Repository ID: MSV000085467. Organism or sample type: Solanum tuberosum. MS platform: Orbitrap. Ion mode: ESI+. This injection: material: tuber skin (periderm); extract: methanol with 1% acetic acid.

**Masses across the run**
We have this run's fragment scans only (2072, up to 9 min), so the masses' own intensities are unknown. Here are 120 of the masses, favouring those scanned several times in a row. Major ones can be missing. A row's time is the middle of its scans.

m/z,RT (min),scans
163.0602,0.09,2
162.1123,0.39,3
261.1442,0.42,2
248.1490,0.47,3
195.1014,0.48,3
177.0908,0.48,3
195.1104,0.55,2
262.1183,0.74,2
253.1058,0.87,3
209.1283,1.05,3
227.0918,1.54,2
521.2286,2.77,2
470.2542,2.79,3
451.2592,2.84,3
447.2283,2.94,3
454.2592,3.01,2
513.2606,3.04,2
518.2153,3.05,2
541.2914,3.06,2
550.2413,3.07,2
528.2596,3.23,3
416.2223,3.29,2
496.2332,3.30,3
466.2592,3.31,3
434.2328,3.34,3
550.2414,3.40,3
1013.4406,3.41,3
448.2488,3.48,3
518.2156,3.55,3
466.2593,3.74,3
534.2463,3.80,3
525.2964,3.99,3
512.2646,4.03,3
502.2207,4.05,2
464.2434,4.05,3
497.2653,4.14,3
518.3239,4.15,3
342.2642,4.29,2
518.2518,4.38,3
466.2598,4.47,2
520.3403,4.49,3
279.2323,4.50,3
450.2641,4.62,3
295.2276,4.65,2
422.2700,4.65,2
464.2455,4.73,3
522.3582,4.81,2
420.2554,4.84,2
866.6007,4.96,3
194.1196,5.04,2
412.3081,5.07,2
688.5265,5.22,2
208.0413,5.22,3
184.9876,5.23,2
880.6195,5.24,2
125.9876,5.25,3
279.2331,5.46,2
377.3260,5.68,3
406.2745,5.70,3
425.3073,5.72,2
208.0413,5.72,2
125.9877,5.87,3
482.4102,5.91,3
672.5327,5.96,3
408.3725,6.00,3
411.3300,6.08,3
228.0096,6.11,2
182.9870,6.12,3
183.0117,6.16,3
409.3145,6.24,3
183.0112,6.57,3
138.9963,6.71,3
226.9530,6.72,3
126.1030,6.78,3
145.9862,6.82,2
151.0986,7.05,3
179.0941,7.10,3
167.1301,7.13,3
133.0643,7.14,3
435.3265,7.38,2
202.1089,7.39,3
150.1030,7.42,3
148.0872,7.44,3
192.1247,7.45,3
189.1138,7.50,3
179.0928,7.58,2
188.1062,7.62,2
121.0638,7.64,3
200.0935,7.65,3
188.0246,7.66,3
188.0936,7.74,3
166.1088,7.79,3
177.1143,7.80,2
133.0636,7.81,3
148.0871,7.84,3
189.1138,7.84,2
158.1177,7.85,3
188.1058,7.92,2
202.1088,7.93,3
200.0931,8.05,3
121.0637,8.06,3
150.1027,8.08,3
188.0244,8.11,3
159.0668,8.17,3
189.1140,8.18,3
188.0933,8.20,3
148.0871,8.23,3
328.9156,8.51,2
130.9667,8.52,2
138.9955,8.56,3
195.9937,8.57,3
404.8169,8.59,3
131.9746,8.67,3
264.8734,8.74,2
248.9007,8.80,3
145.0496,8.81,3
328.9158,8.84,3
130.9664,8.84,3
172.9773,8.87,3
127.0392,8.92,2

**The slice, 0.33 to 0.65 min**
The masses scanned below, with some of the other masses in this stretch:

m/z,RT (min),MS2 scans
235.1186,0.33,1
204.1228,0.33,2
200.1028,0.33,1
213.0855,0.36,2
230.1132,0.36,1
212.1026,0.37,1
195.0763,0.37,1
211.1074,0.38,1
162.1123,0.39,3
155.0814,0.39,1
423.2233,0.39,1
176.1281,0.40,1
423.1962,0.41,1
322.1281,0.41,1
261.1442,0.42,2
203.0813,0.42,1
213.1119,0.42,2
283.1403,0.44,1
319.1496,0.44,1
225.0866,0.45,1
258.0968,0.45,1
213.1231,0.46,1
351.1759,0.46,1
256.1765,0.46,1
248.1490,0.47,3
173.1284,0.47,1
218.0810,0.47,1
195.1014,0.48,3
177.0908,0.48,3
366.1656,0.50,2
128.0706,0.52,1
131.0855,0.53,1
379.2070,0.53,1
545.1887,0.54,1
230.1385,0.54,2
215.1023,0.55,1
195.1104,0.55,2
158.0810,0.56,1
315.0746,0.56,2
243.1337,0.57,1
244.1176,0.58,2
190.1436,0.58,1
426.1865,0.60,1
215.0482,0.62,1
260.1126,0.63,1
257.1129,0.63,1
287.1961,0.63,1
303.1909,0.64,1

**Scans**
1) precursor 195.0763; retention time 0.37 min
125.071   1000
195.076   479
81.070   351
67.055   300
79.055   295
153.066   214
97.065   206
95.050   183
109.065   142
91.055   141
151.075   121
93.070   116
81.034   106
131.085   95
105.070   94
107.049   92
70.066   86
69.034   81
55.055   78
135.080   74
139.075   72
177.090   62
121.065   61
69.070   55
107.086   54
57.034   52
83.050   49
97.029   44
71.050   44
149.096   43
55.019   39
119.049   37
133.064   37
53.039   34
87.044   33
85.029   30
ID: Ion formula probably C9H11N2O3+. (p = 0.60).
Peak assignments:
  195.076 precursor
  153.066 C7H9N2O2+ loss of C2H2O
  139.075 C8H11O2+ loss of CN2O
  125.071 C6H9N2O+ loss of C3H2O2
  121.065 C8H9O+ loss of CH2N2O2
  109.065 C7H9O+ loss of C2H2N2O2
  107.086 C8H11+ loss of CN2O3
  107.049 C7H7O+ loss of C2H4N2O2
  105.070 C8H9+ loss of CH2N2O3
  97.065 C6H9O+ loss of C3H2N2O2
  97.029 C5H5O2+ loss of C4H6N2O
  95.050 C6H7O+
  93.070 C7H9+
  91.055 C7H7+
  83.050 C5H7O+
  81.070 C6H9+
  81.034 C5H5O+
  79.055 C6H7+
  71.050 C4H7O+
  70.066 C4H8N+
  69.070 C5H9+
  69.034 C4H5O+
  67.055 C5H7+
  57.034 C3H5O+
  55.055 C4H7+

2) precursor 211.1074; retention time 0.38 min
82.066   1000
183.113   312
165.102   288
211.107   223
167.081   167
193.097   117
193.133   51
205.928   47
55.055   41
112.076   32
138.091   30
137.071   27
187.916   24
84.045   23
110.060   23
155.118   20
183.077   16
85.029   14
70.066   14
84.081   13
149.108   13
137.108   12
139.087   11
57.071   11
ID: Ion formula C10H15N2O3+; adduct and structure open. (p = 0.99). Likely class: Carboxylic acids and derivatives.
Peak assignments:
  211.107 precursor
  193.097 C10H13N2O2+ loss of H2O
  183.113 C9H15N2O2+ loss of CO
  167.081 C8H11N2O2+ loss of C2H4O
  165.102 C9H13N2O+ loss of CH2O2
  82.066 C5H8N+
  55.055 C4H7+

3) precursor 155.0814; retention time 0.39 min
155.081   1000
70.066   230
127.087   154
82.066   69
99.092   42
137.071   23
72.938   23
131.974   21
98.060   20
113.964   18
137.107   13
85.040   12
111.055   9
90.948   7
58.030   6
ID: Cyclo-prolylglycine, O=C1NCC(=O)N2CCCC12 or a close isomer (C7H10N2O2, [M+H]+). (p = 0.90).
Peak assignments:
  155.081 precursor
  137.071 C7H9N2O+ loss of H2O
  127.087 C6H11N2O+ loss of CO
  99.092 C5H11N2+ loss of C2O2
  98.060 C5H8NO+ loss of C2H3NO
  85.040 C3H5N2O+ loss of C4H6O
  82.066 C5H8N+ loss of C2H3NO2
  70.066 C4H8N+ loss of C3H3NO2

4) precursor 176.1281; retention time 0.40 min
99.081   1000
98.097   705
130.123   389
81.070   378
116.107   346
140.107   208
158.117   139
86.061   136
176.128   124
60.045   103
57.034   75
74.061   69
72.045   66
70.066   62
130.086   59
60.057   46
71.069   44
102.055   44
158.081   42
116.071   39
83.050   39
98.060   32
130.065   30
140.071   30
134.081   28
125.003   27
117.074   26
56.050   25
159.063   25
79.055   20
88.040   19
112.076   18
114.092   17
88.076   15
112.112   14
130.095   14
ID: C8H18NO3+; most likely C8H17NO3 as [M+H]+. No structure assigned. (p = 0.87).
Peak assignments:
  176.128 precursor
  158.117 C8H16NO2+ loss of H2O
  140.107 C8H14NO+ loss of 2 H2O
  130.123 C7H16NO+ loss of CH2O2
  130.086 C6H12NO2+ loss of C2H6O
  116.107 C6H14NO+ loss of C2H4O2
  102.055 C4H8NO2+ loss of C4H10O
  99.081 C6H11O+ loss of C2H7NO2
  98.097 C6H12N+ loss of C2H6O3
  86.061 C4H8NO+ loss of C4H10O2
  81.070 C6H9+
  74.061 C3H8NO+
  72.045 C3H6NO+
  70.066 C4H8N+
  60.045 C2H6NO+
  57.034 C3H5O+

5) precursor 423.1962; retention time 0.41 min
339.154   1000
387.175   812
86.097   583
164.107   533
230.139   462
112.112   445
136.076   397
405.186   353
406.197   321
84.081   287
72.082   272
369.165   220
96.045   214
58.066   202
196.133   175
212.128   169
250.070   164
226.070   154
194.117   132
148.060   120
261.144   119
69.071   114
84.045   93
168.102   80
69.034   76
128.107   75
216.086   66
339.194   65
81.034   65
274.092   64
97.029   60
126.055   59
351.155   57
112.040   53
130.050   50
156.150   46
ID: C17H31N2O10+; most likely C17H30N2O10 as [M+H]+. No structure assigned. (p = 0.94).
Peak assignments:
  406.197 C17H30N2O9+•
  405.186 C17H29N2O9+ loss of H2O
  387.175 C17H27N2O8+ loss of 2 H2O
  369.165 C17H25N2O7+ loss of 3 H2O
  351.155 C17H23N2O6+
  339.154 C16H23N2O6+
  274.092 C11H16NO7+
  261.144 C11H21N2O5+
  230.139 C11H20NO4+
  226.070 C10H12NO5+
  216.086 C9H14NO5+
  212.128 C11H18NO3+
  196.133 C11H18NO2+
  194.117 C11H16NO2+
  168.102 C9H14NO2+
  164.107 C10H14NO+
  148.060 C5H10NO4+
  136.076 C8H10NO+
  130.050 C5H8NO3+
  128.107 C7H14NO+
  126.055 C6H8NO2+
  112.112 C7H14N+
  112.040 C5H6NO2+
  97.029 C5H5O2+
  96.045 C5H6NO+
  86.097 C5H12N+
  84.081 C5H10N+
  84.045 C4H6NO+
  81.034 C5H5O+
  72.082 C4H10N+
  69.071 C5H9+
  69.034 C4H5O+
  58.066 C3H8N+
Possible structures for C17H30N2O10 [M+H]+ (probability):
  CC(C)CC(NCC(=O)C(O)C(O)C(O)CO)C(=O)NC(CCC(=O)O)C(=O)O (in silico): 0.14
  N-Fructosyl isoleucylglutamate, CCC(C)C(NCC1(O)OCC(O)C(O)C1O)C(=O)NC(CCC(=O)O)C(=O)O: 0.05
  CCC(C)C(NCC(=O)C(O)C(O)C(O)CO)C(=O)NC(CCC(=O)O)C(=O)O (in silico): 0.03
  other: 0.78

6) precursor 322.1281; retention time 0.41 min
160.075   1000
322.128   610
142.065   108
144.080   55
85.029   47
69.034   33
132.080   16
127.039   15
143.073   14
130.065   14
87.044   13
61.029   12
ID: C16H20NO6+; most likely C16H19NO6 as [M+H]+. No structure assigned. (p = 0.86).
Peak assignments:
  322.128 precursor
  160.075 C10H10NO+
  144.080 C10H10N+
  142.065 C10H8N+
  85.029 C4H5O2+

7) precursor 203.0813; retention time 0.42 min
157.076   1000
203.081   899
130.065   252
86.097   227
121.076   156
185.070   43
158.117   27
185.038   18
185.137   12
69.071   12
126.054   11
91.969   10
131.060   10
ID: Ion formula C11H11N2O2+; adduct and structure open. (p = 1.00).
Peak assignments:
  203.081 precursor
  185.070 C11H9N2O+ loss of H2O
  157.076 C10H9N2+ loss of CH2O2
  130.065 C9H8N+ loss of C2H3NO2
  121.076 C7H9N2+ loss of C4H2O2

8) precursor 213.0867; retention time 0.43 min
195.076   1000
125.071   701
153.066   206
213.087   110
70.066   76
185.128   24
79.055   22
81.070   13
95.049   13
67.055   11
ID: [M+H]+ of C9H12N2O4; a weak lead is O=C(O)CC1NC(=O)C2CCCN2C1=O or something close to it. (p = 0.57). Likely class: Carboxylic acids and derivatives.
Peak assignments:
  213.087 precursor
  195.076 C9H11N2O3+ loss of H2O
  153.066 C7H9N2O2+ loss of C2H4O2
  125.071 C6H9N2O+ loss of C3H4O3
  70.066 C4H8N+

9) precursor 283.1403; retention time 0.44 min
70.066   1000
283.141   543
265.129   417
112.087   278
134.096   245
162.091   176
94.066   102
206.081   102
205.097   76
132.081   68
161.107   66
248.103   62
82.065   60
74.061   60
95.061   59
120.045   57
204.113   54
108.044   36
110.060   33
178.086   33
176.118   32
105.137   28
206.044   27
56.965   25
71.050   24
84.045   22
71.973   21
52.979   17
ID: C12H19N4O4+; most likely C12H18N4O4 as [M+H]+. No structure assigned. (p = 0.93). Likely class: Carboxylic acids and derivatives.
Peak assignments:
  283.141 precursor
  265.129 C12H17N4O3+ loss of H2O
  248.103 C12H14N3O3+ loss of H2O + NH3
  206.081 C11H12NO3+ loss of CH7N3O
  205.097 C11H13N2O2+ loss of CH6N2O2
  204.113 C11H14N3O+ loss of CH5NO3
  161.107 C10H13N2+
  134.096 C9H12N+
  132.081 C9H10N+
  120.045 C7H6NO+
  112.087 C5H10N3+
  95.061 C5H7N2+
  94.066 C6H8N+
  82.065 C5H8N+
  74.061 C3H8NO+
  70.066 C4H8N+
Possible structures for C12H18N4O4 [M+H]+ (probability):
  N=C(N)NCCCC(C(=O)O)n1c(C=O)ccc1CO (in silico): 0.13
  NC(N)=NCCCC(N=Cc1ccc(CO)o1)C(=O)O: 0.09
  other: 0.78

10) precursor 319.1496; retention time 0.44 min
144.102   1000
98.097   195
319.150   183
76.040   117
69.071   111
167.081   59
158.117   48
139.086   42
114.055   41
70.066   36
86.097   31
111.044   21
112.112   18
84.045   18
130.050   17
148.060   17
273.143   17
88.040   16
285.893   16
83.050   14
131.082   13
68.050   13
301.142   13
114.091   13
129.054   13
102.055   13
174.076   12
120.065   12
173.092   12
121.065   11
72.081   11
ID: C13H23N2O7+; most likely C13H22N2O7 as [M+H]+. No structure assigned. (p = 0.94). Likely class: Carboxylic acids and derivatives.
Peak assignments:
  319.150 precursor
  167.081 C8H11N2O2+
  158.117 C8H16NO2+
  144.102 C7H14NO2+
  139.086 C7H11N2O+
  114.055 C5H8NO2+
  98.097 C6H12N+
  76.040 C2H6NO2+
  69.071 C5H9+

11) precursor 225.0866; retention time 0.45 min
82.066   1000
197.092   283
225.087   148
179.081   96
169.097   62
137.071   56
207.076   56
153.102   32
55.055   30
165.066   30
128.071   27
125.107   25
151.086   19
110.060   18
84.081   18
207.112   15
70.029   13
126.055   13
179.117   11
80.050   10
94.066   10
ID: Ion formula C10H13N2O4+; adduct and structure open. (p = 0.99).
Peak assignments:
  225.087 precursor
  207.076 C10H11N2O3+ loss of H2O
  197.092 C9H13N2O3+ loss of CO
  179.081 C9H11N2O2+ loss of CH2O2
  169.097 C8H13N2O2+ loss of C2O2
  137.071 C7H9N2O+ loss of C3H4O3
  82.066 C5H8N+

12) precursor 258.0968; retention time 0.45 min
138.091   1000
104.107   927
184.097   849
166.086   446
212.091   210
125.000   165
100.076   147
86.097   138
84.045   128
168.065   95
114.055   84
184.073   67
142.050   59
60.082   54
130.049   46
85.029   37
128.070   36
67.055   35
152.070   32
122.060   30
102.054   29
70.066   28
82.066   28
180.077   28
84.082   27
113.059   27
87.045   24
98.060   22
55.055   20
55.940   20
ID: C11H16NO6+; most likely C11H15NO6 as [M+H]+. No structure assigned. (p = 0.85). Likely class: Carboxylic acids and derivatives.
Peak assignments:
  212.091 C10H14NO4+ loss of CH2O2
  184.097 C9H14NO3+ loss of C2H2O3
  168.065 C8H10NO3+ loss of C3H6O3
  166.086 C9H12NO2+ loss of C2H4O4
  142.050 C6H8NO3+
  138.091 C8H12NO+
  130.049 C5H8NO3+
  114.055 C5H8NO2+
  100.076 C5H10NO+
  86.097 C5H12N+
  84.045 C4H6NO+
  60.082 C3H10N+
Possible structures for C11H15NO6 [M+H]+ (probability):
  2-(3,4-dimethyl-2,5-dioxopyrrolidin-1-yl)pentanedioic acid, CC1C(=O)N(C(CCC(=O)O)C(=O)O)C(=O)C1C: 0.12
  2-(4-methyl-2,6-dioxopiperidin-1-yl)pentanedioic acid, CC1CC(=O)N(C(CCC(=O)O)C(=O)O)C(=O)C1: 0.10
  O=C(O)C(=O)CCCCN1C(=O)CCC1C(=O)O (in silico): 0.06
  other: 0.72

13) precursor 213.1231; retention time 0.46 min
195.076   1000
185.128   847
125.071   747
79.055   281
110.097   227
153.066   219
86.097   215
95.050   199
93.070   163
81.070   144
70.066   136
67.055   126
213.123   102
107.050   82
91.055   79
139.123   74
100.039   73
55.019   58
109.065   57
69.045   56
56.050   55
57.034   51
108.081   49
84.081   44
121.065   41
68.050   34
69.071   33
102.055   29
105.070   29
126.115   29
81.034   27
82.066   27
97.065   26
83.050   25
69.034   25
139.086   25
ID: C10H17N2O3+; most likely C10H16N2O3 as [M+H]+. No structure assigned. (p = 0.76).
Peak assignments:
  213.123 precursor
  185.128 C9H17N2O2+ loss of CO
  153.066 C7H9N2O2+ loss of C3H8O
  139.123 C8H15N2+ loss of C2H2O3
  125.071 C6H9N2O+ loss of C4H8O2
  121.065 C8H9O+ loss of C2H8N2O2
  110.097 C7H12N+
  109.065 C7H9O+
  108.081 C7H10N+
  107.050 C7H7O+
  100.039 C4H6NO2+
  95.050 C6H7O+
  93.070 C7H9+
  91.055 C7H7+
  86.097 C5H12N+
  84.081 C5H10N+
  81.070 C6H9+
  79.055 C6H7+
  70.066 C4H8N+
  69.045 C3H5N2+
  67.055 C5H7+
  57.034 C3H5O+
  56.050 C3H6N+
  55.019 C3H3O+

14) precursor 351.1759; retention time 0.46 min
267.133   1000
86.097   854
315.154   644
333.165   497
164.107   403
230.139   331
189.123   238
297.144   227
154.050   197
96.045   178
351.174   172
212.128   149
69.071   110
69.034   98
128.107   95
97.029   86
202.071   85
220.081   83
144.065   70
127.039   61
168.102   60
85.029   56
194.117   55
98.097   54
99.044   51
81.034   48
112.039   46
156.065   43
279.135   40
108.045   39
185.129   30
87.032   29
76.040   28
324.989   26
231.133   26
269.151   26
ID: C14H27N2O8+; most likely C14H26N2O8 as [M+H]+. No structure assigned. (p = 0.98).
Peak assignments:
  351.174 precursor
  333.165 C14H25N2O7+ loss of H2O
  315.154 C14H23N2O6+ loss of 2 H2O
  297.144 C14H21N2O5+ loss of 3 H2O
  267.133 C13H19N2O4+
  230.139 C11H20NO4+
  220.081 C8H14NO6+
  212.128 C11H18NO3+
  202.071 C8H12NO5+
  194.117 C11H16NO2+
  189.123 C8H17N2O3+
  168.102 C9H14NO2+
  164.107 C10H14NO+
  156.065 C7H10NO3+
  154.050 C7H8NO3+
  144.065 C6H10NO3+
  128.107 C7H14NO+
  127.039 C6H7O3+
  112.039 C5H6NO2+
  99.044 C5H7O2+
  98.097 C6H12N+
  97.029 C5H5O2+
  96.045 C5H6NO+
  86.097 C5H12N+
  85.029 C4H5O2+
  81.034 C5H5O+
  69.071 C5H9+
  69.034 C4H5O+
Possible structures for C14H26N2O8 [M+H]+ (probability):
  CC(C)CC(NCC(=O)C(O)C(O)C(O)CO)C(=O)NCC(=O)O (in silico): 0.10
  CC(C)CC(NC(C=O)C(O)C(O)C(O)CO)C(=O)NCC(=O)O (in silico): 0.03
  other: 0.87

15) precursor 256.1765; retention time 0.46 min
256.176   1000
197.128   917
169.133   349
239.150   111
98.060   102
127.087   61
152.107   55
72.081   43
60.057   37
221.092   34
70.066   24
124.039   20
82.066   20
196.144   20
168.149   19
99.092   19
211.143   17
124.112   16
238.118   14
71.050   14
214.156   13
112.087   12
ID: C11H22N5O2+; most likely C11H21N5O2 as [M+H]+. No structure assigned. (p = 0.98). Likely class: Carboxylic acids and derivatives.
Peak assignments:
  256.176 precursor
  239.150 C11H19N4O2+ loss of NH3
  197.128 C10H17N2O2+ loss of CH5N3
  169.133 C9H17N2O+ loss of C2H5N3O
  152.107 C9H14NO+
  127.087 C6H11N2O+
  98.060 C5H8NO+
  72.081 C4H10N+
Possible structures for C11H21N5O2 [M+H]+ (probability):
  CC(C)C1NC(=O)C(CCCNC(=N)N)NC1=O (in silico): 0.20
  other: 0.80

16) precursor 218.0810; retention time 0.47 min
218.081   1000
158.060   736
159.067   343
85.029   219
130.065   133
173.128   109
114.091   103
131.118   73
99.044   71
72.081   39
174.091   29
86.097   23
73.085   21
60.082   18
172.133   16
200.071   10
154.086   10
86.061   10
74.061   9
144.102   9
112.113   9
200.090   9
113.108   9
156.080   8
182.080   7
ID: C12H12NO3+; most likely C12H11NO3 as [M+H]+. No structure assigned. (p = 0.93).
Peak assignments:
  218.081 precursor
  159.067 C10H9NO+•
  158.060 C10H8NO+ loss of C2H4O2
  130.065 C9H8N+ loss of C3H4O3
  99.044 C5H7O2+
  85.029 C4H5O2+

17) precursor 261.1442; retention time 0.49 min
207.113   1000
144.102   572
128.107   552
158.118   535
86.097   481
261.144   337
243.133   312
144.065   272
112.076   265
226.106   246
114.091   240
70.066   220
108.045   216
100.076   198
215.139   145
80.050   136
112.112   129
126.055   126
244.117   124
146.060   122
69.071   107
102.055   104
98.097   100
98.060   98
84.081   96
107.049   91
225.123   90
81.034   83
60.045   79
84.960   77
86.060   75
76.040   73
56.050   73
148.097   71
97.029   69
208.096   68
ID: C11H21N2O5+; most likely C11H20N2O5 as [M+H]+. No structure assigned. (p = 0.96).
Peak assignments:
  261.144 precursor
  243.133 C11H19N2O4+ loss of H2O
  226.106 C11H16NO4+ loss of H2O + NH3
  225.123 C11H17N2O3+ loss of 2 H2O
  215.139 C10H19N2O3+ loss of CH2O2
  208.096 C11H14NO3+ loss of 2 H2O + NH3
  207.113 C11H15N2O2+ loss of 3 H2O
  158.118 C8H16NO2+
  148.097 C6H14NO3+
  146.060 C9H8NO+
  144.102 C7H14NO2+
  144.065 C6H10NO3+
  128.107 C7H14NO+
  126.055 C6H8NO2+
  114.091 C6H12NO+
  112.112 C7H14N+
  112.076 C6H10NO+
  108.045 C6H6NO+
  107.049 C7H7O+
  102.055 C4H8NO2+
  100.076 C5H10NO+
  98.097 C6H12N+
  98.060 C5H8NO+
  97.029 C5H5O2+
  86.097 C5H12N+
  86.060 C4H8NO+
  84.081 C5H10N+
  81.034 C5H5O+
  80.050 C5H6N+
  76.040 C2H6NO2+
  70.066 C4H8N+
  69.071 C5H9+
  60.045 C2H6NO+
  56.050 C3H6N+

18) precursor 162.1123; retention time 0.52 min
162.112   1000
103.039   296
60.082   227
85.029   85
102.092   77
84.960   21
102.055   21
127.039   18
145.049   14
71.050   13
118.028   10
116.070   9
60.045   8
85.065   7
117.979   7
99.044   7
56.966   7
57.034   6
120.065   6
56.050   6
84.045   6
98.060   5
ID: Ion formula C7H16NO3+; adduct and structure open. (p = 1.00).
Peak assignments:
  162.112 precursor
  103.039 C4H7O3+ loss of C3H9N
  102.092 C5H12NO+ loss of C2H4O2
  102.055 C4H8NO2+ loss of C3H8O
  85.029 C4H5O2+
  71.050 C4H7O+ loss of C3H9NO2
  60.082 C3H10N+

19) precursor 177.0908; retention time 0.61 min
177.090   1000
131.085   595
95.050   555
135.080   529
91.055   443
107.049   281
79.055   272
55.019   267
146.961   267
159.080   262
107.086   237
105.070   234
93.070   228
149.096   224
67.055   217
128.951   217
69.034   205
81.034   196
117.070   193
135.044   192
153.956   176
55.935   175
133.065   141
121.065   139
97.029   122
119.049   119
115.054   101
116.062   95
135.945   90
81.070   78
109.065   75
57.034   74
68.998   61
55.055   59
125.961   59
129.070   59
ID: Ion formula C11H13O2+; adduct and structure open. (p = 1.00).
Peak assignments:
  177.090 precursor
  159.080 C11H11O+ loss of H2O
  149.096 C10H13O+ loss of CO
  135.080 C9H11O+ loss of C2H2O
  135.044 C8H7O2+ loss of C3H6
  133.065 C9H9O+ loss of C2H4O
  131.085 C10H11+ loss of CH2O2
  129.070 C10H9+ loss of CH4O2
  121.065 C8H9O+ loss of C3H4O
  119.049 C8H7O+ loss of C3H6O
  117.070 C9H9+ loss of C2H4O2
  116.062 C9H8+•
  115.054 C9H7+ loss of C2H6O2
  109.065 C7H9O+ loss of C4H4O
  107.086 C8H11+ loss of C3H2O2
  107.049 C7H7O+ loss of C4H6O
  105.070 C8H9+ loss of C3H4O2
  97.029 C5H5O2+ loss of C6H8
  95.050 C6H7O+ loss of C5H6O
  93.070 C7H9+ loss of C4H4O2
  91.055 C7H7+ loss of C4H6O2
  81.070 C6H9+ loss of C5H4O2
  81.034 C5H5O+ loss of C6H8O
  79.055 C6H7+ loss of C5H6O2
  69.034 C4H5O+
  68.998 C3HO2+
  67.055 C5H7+
  57.034 C3H5O+
  55.055 C4H7+
  55.019 C3H3O+

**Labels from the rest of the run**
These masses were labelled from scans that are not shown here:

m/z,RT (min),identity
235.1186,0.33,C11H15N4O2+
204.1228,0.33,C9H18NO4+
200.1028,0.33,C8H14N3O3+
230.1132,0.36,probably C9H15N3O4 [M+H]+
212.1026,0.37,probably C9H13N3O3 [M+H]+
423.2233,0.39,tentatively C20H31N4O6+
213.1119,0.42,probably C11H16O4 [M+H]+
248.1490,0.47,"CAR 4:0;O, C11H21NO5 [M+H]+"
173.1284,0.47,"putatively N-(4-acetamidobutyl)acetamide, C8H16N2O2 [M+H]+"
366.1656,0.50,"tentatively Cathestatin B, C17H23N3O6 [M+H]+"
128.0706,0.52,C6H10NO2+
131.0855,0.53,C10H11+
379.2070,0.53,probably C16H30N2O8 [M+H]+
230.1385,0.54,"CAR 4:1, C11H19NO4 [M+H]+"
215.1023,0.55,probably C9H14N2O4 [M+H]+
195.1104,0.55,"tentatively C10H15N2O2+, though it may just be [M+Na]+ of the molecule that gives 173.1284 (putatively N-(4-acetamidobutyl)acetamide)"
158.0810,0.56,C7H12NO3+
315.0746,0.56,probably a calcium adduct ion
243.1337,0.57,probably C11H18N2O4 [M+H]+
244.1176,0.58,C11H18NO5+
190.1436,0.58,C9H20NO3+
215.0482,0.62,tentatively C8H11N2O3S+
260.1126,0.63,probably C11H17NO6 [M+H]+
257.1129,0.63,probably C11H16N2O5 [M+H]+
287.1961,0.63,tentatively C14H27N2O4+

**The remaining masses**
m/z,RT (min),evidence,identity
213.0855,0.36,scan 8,"tentatively O=C(O)CC1NC(=O)C2CCCN2C1=O or an isomer, C9H12N2O4 [M+H]+"
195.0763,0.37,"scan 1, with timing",probably [M+H-H2O]+ of the molecule that gives 213.0855 (tentatively O=C(O)CC1NC(=O)C2CCCN2C1=O or an isomer)
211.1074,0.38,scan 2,C10H15N2O3+
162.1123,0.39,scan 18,C7H16NO3+
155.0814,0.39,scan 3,"Cyclo-prolylglycine or an isomer, C7H10N2O2 [M+H]+"
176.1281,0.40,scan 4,probably C8H17NO3 [M+H]+
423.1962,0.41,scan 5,probably C17H30N2O10 [M+H]+
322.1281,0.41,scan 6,probably C16H19NO6 [M+H]+
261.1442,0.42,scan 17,probably C11H20N2O5 [M+H]+
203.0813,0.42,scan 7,C11H11N2O2+
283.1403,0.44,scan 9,probably C12H18N4O4 [M+H]+
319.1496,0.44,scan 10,probably C13H22N2O7 [M+H]+
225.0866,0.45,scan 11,C10H13N2O4+
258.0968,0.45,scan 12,probably C11H15NO6 [M+H]+
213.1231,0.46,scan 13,probably C10H16N2O3 [M+H]+
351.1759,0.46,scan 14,probably C14H26N2O8 [M+H]+
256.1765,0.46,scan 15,probably C11H21N5O2 [M+H]+
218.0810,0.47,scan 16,probably C12H11NO3 [M+H]+
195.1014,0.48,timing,probably [M+H-H2O]+ of the molecule that gives 213.1119 (C11H16O4)
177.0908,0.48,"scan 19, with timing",probably [M+H-2H2O]+ of the molecule that gives 213.1119 (C11H16O4)
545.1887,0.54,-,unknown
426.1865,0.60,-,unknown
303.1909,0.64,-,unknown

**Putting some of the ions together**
- At 0.36 min, 2 masses probably come from one molecule, tentatively O=C(O)CC1NC(=O)C2CCCN2C1=O or an isomer (C9H12N2O4): 213.0855 [M+H]+ and 195.0763 [M+H-H2O]+.
- At 0.42 min, 3 masses probably come from one molecule, C11H16O4: 213.1119 [M+H]+, 195.1014 [M+H-H2O]+ and 177.0908 [M+H-2H2O]+.